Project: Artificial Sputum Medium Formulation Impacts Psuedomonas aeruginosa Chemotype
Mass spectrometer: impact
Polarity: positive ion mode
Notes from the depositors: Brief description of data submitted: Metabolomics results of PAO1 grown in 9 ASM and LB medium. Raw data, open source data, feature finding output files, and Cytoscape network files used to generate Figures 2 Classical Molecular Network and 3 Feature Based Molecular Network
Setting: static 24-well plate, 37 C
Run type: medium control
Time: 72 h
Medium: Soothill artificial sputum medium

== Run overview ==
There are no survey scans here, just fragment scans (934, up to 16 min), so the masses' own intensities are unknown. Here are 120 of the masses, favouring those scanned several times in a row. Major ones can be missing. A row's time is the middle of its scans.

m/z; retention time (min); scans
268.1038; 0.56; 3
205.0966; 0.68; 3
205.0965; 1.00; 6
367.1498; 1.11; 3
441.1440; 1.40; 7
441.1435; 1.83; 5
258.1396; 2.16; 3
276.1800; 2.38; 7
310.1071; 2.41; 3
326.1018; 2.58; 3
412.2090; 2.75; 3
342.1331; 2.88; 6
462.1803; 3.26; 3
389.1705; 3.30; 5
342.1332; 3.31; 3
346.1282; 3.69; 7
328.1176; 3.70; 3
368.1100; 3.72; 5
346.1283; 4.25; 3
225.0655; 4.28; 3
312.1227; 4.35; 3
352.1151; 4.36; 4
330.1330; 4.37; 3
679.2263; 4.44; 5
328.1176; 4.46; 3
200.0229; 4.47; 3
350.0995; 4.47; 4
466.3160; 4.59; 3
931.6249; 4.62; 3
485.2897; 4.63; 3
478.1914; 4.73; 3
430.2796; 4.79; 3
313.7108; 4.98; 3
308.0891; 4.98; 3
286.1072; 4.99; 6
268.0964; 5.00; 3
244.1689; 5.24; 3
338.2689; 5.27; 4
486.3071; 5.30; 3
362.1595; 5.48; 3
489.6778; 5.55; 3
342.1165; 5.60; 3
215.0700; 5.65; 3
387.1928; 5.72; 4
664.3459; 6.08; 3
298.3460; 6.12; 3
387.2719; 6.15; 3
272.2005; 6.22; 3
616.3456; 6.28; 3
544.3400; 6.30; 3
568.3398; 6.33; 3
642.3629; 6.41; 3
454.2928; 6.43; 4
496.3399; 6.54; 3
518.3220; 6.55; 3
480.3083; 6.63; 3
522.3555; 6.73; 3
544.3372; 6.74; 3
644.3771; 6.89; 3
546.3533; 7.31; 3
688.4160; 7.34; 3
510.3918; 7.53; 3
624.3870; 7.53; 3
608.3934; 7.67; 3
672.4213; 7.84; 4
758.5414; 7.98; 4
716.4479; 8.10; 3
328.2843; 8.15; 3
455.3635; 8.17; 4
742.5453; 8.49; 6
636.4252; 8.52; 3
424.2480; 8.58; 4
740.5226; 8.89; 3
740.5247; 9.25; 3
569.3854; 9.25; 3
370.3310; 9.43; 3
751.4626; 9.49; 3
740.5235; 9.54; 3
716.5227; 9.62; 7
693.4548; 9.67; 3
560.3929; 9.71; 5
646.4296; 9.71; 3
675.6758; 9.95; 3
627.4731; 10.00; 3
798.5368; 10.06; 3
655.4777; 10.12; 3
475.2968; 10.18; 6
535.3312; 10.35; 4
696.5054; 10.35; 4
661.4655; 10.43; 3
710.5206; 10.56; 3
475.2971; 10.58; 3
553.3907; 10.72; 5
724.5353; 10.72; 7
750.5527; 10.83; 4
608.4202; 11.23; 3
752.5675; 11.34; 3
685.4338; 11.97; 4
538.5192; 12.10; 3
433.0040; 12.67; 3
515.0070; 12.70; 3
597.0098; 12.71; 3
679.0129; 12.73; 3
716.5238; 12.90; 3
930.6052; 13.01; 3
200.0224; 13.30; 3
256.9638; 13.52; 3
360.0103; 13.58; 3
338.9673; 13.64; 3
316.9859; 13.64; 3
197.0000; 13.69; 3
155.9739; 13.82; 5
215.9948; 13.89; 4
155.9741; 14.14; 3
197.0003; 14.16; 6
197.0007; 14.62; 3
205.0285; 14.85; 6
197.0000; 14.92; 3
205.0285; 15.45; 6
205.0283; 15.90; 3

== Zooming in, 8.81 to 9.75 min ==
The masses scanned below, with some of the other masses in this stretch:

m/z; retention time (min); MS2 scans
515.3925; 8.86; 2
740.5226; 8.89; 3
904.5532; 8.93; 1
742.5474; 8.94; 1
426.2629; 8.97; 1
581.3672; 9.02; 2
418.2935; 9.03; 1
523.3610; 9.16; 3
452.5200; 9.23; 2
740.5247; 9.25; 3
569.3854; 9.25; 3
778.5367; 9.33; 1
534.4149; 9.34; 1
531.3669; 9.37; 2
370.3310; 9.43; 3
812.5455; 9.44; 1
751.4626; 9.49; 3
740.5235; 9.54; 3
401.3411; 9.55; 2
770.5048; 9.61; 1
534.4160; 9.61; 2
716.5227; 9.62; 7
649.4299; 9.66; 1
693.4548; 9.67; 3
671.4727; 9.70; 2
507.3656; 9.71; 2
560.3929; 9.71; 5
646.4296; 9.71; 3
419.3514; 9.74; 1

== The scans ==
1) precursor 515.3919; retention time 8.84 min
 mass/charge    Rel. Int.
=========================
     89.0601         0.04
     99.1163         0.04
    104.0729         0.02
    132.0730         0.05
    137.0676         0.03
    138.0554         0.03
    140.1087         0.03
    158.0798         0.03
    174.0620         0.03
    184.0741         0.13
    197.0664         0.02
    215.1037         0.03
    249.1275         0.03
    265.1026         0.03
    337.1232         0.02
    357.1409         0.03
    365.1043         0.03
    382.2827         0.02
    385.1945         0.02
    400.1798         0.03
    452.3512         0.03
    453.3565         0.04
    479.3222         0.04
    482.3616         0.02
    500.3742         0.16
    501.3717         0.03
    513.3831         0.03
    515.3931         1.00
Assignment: Fragments with one fitting formula: 138.0554 C7H8NO2+, 99.1163 C7H15+, 89.0601 C4H9O2+.

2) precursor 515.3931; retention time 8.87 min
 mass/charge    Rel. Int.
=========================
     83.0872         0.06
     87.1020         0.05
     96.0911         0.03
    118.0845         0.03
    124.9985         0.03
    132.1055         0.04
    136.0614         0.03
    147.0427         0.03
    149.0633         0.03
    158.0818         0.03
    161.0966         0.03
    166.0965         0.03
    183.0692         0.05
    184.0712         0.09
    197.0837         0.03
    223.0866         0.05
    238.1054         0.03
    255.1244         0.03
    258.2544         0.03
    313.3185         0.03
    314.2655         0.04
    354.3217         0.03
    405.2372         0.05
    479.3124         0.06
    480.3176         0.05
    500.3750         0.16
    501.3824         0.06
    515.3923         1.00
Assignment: Fragments with one fitting formula: 136.0614 C5H6N5+.

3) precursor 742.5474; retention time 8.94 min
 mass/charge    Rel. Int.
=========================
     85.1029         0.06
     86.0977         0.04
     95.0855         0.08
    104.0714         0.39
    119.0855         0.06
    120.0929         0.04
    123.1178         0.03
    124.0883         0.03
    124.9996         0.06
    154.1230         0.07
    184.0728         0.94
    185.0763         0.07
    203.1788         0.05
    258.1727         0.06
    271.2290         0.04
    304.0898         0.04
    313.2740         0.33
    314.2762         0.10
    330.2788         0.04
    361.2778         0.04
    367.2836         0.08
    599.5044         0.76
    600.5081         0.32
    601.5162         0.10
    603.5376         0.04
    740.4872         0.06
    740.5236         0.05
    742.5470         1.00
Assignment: Fragments with one fitting formula: 154.1230 C9H16NO+, 119.0855 C9H11+, 95.0855 C7H11+.

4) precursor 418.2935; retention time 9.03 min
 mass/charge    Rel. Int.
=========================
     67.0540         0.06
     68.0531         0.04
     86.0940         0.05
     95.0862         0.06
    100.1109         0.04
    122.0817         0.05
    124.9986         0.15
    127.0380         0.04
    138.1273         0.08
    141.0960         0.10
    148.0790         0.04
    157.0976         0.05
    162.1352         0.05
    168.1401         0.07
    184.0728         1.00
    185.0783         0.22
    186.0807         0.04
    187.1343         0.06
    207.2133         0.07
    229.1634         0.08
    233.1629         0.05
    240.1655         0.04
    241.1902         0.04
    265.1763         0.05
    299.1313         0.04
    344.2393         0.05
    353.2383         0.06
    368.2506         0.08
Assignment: Fragments with one fitting formula: 138.1273 C9H16N+, 122.0817 C4H12NO3+, 67.0540 C5H7+. Tentative formulas, best first: C25H40NO4+, score 0.14.

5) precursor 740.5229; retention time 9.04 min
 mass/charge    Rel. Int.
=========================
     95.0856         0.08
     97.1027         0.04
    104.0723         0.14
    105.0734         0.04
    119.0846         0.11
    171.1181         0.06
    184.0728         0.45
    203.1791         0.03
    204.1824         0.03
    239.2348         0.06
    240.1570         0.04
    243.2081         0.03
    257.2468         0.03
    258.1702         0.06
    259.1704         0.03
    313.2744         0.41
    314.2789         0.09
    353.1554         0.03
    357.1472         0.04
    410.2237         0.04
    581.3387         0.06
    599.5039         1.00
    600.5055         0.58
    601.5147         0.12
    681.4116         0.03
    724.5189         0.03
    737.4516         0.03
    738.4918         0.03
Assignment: Composition C41H75NO8P+; not identified further. Confidence 0.97. Class: Glycerophospholipids. A better scan would help confirm this.
Fragment ions:
- 95.0856 C7H11+
- 119.0846 C9H11+
- 184.0728 C5H15NO4P+
- 258.1702 C13H24NO4+
- 313.2744 C19H37O3+
- 599.5039 C39H67O4+

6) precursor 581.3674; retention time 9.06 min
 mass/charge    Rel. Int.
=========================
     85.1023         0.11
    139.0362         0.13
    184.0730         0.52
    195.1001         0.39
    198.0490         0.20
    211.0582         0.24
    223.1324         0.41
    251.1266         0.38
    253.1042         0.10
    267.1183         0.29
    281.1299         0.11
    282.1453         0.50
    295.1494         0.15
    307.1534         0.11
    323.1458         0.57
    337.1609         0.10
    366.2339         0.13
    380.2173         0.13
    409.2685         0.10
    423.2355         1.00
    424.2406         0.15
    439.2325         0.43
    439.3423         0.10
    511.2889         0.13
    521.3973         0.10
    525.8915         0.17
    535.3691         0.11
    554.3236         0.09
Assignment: No annotation.

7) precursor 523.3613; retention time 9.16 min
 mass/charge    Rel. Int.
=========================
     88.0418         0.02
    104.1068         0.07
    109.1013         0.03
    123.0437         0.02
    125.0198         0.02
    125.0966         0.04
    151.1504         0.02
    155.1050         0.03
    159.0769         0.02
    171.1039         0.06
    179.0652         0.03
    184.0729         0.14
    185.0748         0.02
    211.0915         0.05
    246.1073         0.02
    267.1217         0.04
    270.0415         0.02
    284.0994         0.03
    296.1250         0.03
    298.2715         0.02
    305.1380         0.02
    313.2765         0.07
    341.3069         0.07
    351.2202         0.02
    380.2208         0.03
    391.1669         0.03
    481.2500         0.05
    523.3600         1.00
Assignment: Fragments with one fitting formula: 125.0966 C8H13O+, 123.0437 C7H7O2+, 109.1013 C8H13+, 104.1068 C5H14NO+.

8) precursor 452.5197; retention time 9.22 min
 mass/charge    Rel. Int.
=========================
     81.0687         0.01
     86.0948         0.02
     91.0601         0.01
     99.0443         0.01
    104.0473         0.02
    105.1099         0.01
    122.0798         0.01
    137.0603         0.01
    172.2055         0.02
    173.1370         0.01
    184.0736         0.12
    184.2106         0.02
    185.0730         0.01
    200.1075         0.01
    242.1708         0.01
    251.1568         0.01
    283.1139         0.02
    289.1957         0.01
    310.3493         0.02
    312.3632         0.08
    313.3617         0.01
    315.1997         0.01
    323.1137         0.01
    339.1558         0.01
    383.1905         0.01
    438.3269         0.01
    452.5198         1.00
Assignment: Fragments with one fitting formula: 172.2055 C11H26N+, 99.0443 C5H7O2+.

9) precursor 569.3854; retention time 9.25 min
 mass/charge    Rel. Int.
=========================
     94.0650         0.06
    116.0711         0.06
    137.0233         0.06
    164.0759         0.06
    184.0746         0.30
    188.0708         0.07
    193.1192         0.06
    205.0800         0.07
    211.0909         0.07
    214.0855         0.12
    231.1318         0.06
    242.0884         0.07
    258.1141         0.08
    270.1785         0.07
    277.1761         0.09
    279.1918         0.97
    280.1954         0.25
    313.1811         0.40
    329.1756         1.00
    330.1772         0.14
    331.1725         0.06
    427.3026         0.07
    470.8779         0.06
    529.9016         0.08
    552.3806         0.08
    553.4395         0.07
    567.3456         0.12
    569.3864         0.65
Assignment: Fragments with one fitting formula: 116.0711 C5H10NO2+, 94.0650 C6H8N+.

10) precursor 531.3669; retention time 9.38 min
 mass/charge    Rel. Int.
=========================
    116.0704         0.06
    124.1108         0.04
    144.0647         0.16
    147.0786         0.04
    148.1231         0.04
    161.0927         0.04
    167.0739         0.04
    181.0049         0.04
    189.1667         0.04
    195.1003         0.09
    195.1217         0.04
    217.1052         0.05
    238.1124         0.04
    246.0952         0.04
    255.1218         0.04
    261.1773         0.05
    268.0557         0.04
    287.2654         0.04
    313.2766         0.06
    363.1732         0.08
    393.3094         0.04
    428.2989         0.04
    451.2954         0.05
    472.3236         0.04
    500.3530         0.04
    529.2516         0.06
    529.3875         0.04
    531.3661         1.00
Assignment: Ion formula probably C30H52NaO6+. A better scan would help confirm this.

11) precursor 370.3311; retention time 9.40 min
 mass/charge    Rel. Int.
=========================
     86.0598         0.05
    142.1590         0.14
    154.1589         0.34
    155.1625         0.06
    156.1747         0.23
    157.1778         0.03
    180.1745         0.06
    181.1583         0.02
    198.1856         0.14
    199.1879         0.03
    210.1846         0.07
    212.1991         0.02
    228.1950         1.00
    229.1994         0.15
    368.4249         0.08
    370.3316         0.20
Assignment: Ion C22H44NO3+, likely [M+H]+ of C22H43NO3; structure open. Confidence 0.81.
Fragment ions:
- 86.0598 C4H8NO+
- 142.1590 C9H20N+
- 154.1589 C10H20N+
- 156.1747 C10H22N+
- 180.1745 C12H22N+
- 198.1856 C12H24NO+
- 210.1846 C13H24NO+
- 228.1950 C13H26NO2+
- 370.3316 C22H44NO3+ (precursor)

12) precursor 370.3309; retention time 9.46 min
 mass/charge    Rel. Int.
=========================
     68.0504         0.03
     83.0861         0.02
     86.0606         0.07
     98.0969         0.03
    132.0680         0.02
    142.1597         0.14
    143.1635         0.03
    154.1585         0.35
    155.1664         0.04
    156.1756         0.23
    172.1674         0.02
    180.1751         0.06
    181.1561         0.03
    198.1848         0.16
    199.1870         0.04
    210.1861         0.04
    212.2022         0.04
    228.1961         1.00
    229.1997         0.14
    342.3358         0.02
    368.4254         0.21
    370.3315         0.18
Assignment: Ion C22H44NO3+, likely [M+H]+ of C22H43NO3; structure open. Confidence 0.80.
Fragment ions:
- 86.0606 C4H8NO+
- 142.1597 C9H20N+
- 154.1585 C10H20N+
- 180.1751 C12H22N+
- 198.1848 C12H24NO+
- 228.1961 C13H26NO2+
- 370.3315 C22H44NO3+ (precursor)

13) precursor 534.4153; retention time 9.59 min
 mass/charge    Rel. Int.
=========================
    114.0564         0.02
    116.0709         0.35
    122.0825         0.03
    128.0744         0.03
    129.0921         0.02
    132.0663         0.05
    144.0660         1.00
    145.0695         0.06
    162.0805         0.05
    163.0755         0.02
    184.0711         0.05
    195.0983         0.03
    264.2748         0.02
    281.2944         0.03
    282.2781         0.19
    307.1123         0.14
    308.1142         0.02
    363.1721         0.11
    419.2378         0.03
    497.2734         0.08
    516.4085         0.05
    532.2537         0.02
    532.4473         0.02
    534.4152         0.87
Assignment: Ion formula probably C32H56NO5+. Confidence 0.67.
Fragment ions:
- 116.0709 C5H10NO2+
- 132.0663 C5H10NO3+
- 144.0660 C6H10NO3+
- 282.2781 C18H36NO+
- 534.4152 C32H56NO5+ (precursor)

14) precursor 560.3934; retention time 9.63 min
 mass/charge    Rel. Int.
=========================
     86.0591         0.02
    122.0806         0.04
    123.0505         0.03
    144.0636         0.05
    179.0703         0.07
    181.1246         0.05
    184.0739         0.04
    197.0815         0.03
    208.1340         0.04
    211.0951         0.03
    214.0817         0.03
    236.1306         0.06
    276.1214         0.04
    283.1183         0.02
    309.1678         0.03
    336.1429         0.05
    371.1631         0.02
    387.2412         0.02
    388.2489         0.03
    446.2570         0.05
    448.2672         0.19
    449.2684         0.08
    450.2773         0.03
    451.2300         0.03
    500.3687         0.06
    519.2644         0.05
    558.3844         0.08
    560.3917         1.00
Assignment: Ion formula probably C33H54NO6+. A better scan would help confirm this.

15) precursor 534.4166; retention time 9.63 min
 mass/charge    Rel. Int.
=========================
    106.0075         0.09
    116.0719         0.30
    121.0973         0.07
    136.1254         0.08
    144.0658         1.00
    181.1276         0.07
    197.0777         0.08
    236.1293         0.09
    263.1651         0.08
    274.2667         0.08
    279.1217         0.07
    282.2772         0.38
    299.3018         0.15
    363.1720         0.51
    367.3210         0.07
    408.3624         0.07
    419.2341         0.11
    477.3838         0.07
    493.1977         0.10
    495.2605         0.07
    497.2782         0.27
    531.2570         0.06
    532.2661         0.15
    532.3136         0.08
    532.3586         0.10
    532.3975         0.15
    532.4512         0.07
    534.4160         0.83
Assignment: Ion formula probably C32H56NO5+. A better scan would help confirm this.

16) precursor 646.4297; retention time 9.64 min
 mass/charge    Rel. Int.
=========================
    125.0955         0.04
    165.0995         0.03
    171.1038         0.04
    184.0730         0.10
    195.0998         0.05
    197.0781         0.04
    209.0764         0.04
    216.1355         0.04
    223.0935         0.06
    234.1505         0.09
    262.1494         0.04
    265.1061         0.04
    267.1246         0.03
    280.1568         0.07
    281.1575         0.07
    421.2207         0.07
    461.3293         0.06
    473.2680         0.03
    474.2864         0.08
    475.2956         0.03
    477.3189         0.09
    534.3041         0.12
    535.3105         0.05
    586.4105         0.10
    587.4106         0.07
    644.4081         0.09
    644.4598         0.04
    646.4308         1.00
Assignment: Mass differences fit C2H4O2 to 586.4105.

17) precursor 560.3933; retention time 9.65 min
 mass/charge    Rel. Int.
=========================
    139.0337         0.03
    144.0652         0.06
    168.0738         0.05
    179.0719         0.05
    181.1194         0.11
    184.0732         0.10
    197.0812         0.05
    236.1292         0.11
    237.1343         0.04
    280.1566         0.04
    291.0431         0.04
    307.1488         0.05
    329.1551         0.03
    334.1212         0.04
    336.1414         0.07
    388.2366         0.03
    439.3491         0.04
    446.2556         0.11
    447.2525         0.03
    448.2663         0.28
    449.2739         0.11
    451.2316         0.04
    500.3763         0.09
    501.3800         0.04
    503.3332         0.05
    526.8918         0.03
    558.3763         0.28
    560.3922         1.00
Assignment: Fragments with one fitting formula: 144.0652 C6H10NO3+.

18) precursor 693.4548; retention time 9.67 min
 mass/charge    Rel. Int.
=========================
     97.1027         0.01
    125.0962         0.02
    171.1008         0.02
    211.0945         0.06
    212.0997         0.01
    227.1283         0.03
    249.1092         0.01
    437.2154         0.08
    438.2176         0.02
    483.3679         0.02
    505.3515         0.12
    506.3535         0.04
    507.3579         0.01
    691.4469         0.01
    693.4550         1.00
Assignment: Ion formula probably C37H66NaO10+.
Fragment ions:
- 125.0962 C8H13O+
- 171.1008 C9H15O3+
- 211.0945 C9H16NaO4+
- 227.1283 C12H19O4+
- 249.1092 C12H18NaO4+
- 437.2154 C21H34NaO8+
- 483.3679 C28H51O6+
- 693.4550 C37H66NaO10+ (precursor)

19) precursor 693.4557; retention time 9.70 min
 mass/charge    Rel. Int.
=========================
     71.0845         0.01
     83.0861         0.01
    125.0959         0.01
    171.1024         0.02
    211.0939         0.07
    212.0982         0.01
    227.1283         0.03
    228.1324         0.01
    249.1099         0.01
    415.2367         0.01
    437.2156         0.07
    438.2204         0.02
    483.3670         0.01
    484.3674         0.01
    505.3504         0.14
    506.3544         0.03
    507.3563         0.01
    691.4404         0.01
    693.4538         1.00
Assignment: Ion formula probably C37H66NaO10+.
Fragment ions:
- 83.0861 C6H11+
- 125.0959 C8H13O+
- 171.1024 C9H15O3+
- 211.0939 C9H16NaO4+
- 227.1283 C12H19O4+
- 249.1099 C12H18NaO4+
- 437.2156 C21H34NaO8+
- 693.4538 C37H66NaO10+ (precursor)

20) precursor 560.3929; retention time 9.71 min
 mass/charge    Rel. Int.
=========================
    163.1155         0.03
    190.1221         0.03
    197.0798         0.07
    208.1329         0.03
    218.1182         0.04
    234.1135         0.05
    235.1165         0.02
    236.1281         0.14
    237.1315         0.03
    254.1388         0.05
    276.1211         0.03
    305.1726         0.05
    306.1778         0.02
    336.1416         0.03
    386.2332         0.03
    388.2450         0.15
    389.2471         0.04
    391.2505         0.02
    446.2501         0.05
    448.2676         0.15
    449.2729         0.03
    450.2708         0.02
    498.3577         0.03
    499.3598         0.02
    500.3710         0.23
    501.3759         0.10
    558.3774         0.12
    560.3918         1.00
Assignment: Ion C31H55NNaO6+, likely [M+Na]+ of C31H55NO6; structure open. Confidence 0.82.
Fragment ions:
- 190.1221 C12H16NO+
- 197.0798 C10H13O4+
- 208.1329 C12H18NO2+
- 218.1182 C13H16NO2+
- 235.1165 C10H19O6+
- 236.1281 C13H18NO3+
- 254.1388 C13H20NO4+
- 276.1211 C13H19NNaO4+
- 305.1726 C16H26NaO4+
- 336.1416 C15H23NNaO6+
- 388.2450 C21H35NNaO4+
- 446.2501 C23H37NNaO6+
- 448.2676 C23H39NNaO6+
- 500.3710 C29H51NNaO4+ loss of C2H4O2
- 560.3918 C31H55NNaO6+ (precursor)

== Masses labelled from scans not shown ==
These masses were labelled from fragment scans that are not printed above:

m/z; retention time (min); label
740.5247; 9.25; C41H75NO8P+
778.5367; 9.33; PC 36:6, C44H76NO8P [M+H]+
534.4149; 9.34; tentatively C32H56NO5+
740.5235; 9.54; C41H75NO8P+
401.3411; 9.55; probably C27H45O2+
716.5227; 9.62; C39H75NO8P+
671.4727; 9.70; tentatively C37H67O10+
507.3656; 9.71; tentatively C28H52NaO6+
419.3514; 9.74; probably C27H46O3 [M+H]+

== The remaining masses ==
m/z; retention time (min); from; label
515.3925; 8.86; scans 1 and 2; unassigned
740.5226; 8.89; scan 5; probably C41H75NO8P+
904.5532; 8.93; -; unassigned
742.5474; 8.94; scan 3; unassigned
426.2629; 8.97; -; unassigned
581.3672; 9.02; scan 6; unassigned
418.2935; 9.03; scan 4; unassigned
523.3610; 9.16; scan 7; unassigned
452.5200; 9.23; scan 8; unassigned
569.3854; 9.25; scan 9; unassigned
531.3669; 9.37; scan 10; tentatively C30H52NaO6+
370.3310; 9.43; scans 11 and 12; probably C22H43NO3 [M+H]+
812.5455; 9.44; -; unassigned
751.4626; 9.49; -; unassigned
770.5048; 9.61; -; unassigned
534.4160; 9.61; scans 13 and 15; tentatively C32H56NO5+
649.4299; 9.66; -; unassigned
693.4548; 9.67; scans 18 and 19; tentatively C37H66NaO10+
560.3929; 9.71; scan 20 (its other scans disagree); probably C31H55NO6 [M+Na]+
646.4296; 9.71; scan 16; unassigned